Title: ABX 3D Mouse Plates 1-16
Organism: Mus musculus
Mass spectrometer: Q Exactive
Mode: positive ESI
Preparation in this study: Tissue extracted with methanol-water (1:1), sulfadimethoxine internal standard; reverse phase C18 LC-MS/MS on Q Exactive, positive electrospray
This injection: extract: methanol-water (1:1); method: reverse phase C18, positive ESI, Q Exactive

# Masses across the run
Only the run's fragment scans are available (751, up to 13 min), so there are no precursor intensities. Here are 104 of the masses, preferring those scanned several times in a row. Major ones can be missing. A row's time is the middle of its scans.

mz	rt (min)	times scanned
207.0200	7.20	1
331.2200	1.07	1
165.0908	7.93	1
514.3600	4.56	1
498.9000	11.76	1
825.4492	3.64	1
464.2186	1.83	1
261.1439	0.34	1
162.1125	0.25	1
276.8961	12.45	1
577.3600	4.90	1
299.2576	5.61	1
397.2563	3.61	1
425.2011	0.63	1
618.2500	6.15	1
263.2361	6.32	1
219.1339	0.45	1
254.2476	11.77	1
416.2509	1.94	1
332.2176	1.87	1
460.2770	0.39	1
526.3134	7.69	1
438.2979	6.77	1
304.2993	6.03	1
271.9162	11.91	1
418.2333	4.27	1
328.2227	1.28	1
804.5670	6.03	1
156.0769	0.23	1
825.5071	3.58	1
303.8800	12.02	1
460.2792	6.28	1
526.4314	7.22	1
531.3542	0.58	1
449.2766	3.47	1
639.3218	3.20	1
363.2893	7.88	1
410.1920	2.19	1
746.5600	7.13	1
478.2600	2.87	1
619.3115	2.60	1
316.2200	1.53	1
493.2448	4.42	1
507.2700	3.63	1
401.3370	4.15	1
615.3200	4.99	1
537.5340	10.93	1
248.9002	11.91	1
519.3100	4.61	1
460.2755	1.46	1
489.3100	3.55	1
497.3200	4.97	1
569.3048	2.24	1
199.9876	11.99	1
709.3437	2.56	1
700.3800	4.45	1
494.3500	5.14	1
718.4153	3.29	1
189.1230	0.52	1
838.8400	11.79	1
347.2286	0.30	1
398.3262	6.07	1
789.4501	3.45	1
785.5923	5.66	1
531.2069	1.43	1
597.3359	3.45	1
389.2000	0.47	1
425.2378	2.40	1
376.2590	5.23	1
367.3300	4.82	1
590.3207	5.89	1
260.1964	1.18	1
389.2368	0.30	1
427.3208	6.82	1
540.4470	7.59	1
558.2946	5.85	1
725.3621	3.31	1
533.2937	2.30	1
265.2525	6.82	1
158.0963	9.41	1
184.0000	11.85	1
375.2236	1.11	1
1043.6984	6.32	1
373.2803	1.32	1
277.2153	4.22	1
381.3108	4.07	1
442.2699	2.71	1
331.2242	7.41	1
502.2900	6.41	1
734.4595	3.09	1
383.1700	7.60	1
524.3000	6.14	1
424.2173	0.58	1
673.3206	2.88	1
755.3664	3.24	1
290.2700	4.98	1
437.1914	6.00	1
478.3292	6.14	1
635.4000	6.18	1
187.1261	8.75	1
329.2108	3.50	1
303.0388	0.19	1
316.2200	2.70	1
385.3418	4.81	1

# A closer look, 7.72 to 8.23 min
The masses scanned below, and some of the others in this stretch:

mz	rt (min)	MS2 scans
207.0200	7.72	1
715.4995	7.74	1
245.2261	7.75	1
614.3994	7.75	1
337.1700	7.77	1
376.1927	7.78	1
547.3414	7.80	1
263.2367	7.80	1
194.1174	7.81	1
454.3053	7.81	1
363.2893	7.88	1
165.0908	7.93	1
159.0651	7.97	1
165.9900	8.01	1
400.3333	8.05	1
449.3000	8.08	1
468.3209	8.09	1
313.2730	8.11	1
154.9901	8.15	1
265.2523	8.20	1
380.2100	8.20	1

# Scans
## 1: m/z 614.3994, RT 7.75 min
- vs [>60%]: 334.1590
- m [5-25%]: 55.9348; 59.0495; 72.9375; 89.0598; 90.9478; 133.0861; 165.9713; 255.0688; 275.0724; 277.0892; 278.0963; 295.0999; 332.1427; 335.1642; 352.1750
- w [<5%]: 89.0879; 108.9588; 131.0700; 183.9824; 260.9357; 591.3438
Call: Fragments with one fitting formula: 133.0861 C6H13O3+, 89.0598 C4H9O2+, 59.0495 C3H7O+.

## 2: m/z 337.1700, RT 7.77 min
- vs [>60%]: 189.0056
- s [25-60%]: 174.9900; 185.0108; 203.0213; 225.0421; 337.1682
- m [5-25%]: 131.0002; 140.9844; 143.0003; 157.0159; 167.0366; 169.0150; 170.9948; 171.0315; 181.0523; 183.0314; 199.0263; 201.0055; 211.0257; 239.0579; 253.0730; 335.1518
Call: Likely nickel adduct ion: NiC15H35O2S+.

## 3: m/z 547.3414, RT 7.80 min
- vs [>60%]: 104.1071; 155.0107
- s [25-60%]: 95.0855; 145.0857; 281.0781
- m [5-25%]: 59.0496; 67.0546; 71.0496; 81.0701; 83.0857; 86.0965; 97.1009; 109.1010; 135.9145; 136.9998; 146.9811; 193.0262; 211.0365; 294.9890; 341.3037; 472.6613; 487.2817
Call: Fragments with one fitting formula: 109.1010 C8H13+, 104.1071 C5H14NO+, 97.1009 C7H13+, 95.0855 C7H11+, 86.0965 C5H12N+, 83.0857 C6H11+, 81.0701 C6H9+, 71.0496 C4H7O+, 67.0546 C5H7+, 59.0496 C3H7O+.

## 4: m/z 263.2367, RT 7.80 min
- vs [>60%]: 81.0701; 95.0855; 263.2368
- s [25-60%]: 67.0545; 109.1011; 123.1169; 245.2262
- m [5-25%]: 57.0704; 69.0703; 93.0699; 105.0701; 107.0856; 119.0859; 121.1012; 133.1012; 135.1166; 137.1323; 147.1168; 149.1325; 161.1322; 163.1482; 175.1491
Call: Composition C18H31O+; not identified further.
Peak formulas, by exact mass: 57.0704: C4H9+ | 67.0545: C5H7+ | 69.0703: C5H9+ | 81.0701: C6H9+ | 93.0699: C7H9+ | 95.0855: C7H11+ | 105.0701: C8H9+ | 107.0856: C8H11+ | 109.1011: C8H13+ | 119.0859: C9H11+ | 121.1012: C9H13+ | 123.1169: C9H15+ | 133.1012: C10H13+ | 135.1166: C10H15+ | 137.1323: C10H17+ | 147.1168: C11H15+ | 149.1325: C11H17+ | 161.1322: C12H17+ | 163.1482: C12H19+ | 175.1491: C13H19+ | 245.2262: C18H29+ | 263.2368: precursor

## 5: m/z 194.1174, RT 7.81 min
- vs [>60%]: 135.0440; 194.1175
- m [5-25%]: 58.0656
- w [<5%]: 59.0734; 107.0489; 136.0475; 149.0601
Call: Tentatively (4-carboxyphenyl)methyl-trimethylazanium, C[N+](C)(C)Cc1ccc(C(=O)O)cc1 (C11H16NO2, [M]+).
Candidates for C11H16NO2 [M]+, with the chance of each: (4-carboxyphenyl)methyl-trimethylazanium, C[N+](C)(C)Cc1ccc(C(=O)O)cc1: 0.58 | (3-carboxyphenyl)methyl-trimethylazanium, C[N+](C)(C)Cc1cccc(C(=O)O)c1: 0.06 | none of these: 0.36
Peak formulas, by exact mass: 58.0656: C3H8N+ | 107.0489: C7H7O+ | 135.0440: C8H7O2+ | 194.1175: precursor

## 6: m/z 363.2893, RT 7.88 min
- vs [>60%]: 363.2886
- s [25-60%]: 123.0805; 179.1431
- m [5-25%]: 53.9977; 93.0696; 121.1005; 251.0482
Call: Best ion formula, uncertain: C23H39O3+. A better scan would help confirm this.
Peak formulas, by exact mass: 93.0696: C7H9+ | 121.1005: C9H13+ | 123.0805: C8H11O+ | 179.1431: C12H19O+ | 363.2886: precursor

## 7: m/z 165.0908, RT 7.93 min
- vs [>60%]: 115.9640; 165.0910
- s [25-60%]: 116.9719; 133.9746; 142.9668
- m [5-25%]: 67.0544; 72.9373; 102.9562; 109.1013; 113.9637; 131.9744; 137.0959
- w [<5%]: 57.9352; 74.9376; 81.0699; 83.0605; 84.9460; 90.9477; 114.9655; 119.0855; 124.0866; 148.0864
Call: Best ion formula, uncertain: C10H13O2+. Some main peaks are unassigned, so the spectrum may be mixed.

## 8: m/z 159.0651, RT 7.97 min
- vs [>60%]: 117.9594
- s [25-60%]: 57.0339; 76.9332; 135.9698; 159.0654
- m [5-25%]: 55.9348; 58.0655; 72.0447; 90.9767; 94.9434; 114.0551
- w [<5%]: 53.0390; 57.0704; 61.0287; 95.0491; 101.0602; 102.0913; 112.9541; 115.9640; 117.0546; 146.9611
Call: Best ion formula, uncertain: C7H11O4+. A better scan would help confirm this.

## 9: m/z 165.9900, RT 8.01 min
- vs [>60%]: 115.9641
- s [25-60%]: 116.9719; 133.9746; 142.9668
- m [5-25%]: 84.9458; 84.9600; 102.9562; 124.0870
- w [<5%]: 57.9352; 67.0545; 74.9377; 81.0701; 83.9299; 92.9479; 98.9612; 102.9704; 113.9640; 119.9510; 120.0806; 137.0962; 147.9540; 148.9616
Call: Likely inorganic or metal-containing ion.

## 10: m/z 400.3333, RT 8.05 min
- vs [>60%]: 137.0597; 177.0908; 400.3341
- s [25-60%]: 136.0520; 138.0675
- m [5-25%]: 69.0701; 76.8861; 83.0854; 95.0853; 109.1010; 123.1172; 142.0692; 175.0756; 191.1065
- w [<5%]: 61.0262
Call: Fragments with one fitting formula: 123.1172 C9H15+, 109.1010 C8H13+, 95.0853 C7H11+, 83.0854 C6H11+, 69.0701 C5H9+. Formula candidates: C23H47NO2P+, score 0.24.

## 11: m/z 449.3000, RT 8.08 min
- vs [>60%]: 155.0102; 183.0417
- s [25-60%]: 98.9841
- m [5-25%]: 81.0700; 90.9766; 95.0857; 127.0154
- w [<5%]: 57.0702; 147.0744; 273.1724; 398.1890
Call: Fragments with one fitting formula: 95.0857 C7H11+, 81.0700 C6H9+.

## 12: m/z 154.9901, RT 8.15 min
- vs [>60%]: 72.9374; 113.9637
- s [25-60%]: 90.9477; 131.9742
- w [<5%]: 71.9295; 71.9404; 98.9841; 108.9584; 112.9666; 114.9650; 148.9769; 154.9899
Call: Likely inorganic or metal-containing ion.

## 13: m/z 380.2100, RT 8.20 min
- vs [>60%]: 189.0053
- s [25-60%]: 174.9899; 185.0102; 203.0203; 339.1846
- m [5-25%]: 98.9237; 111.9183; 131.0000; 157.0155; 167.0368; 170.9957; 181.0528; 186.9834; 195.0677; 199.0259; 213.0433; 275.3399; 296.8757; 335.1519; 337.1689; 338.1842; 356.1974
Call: Likely metal adduct ion.

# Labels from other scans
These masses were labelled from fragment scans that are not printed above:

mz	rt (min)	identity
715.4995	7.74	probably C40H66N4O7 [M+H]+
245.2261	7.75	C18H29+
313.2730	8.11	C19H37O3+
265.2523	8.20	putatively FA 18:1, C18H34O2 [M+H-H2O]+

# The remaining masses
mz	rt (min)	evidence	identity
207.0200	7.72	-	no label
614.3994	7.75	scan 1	no label
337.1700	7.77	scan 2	probably a nickel adduct ion
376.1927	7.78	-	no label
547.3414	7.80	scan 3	no label
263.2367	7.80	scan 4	C18H31O+
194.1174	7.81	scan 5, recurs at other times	tentatively (4-carboxyphenyl)methyl-trimethylazanium, C11H16NO2 [M]+, usually a lab contaminant (perhaps background, or a peak's tail)
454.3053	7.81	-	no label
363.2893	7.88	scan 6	tentatively C23H39O3+
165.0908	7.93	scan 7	tentatively C10H13O2+ (the spectrum may be mixed)
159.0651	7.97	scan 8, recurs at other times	tentatively C7H11O4+ (perhaps background, or a peak's tail)
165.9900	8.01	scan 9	probably an inorganic or metal-containing ion
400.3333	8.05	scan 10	no label
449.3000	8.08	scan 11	no label
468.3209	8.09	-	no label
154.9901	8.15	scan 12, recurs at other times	probably an inorganic or metal-containing ion (perhaps background, or a peak's tail)
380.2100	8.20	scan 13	probably a metal adduct ion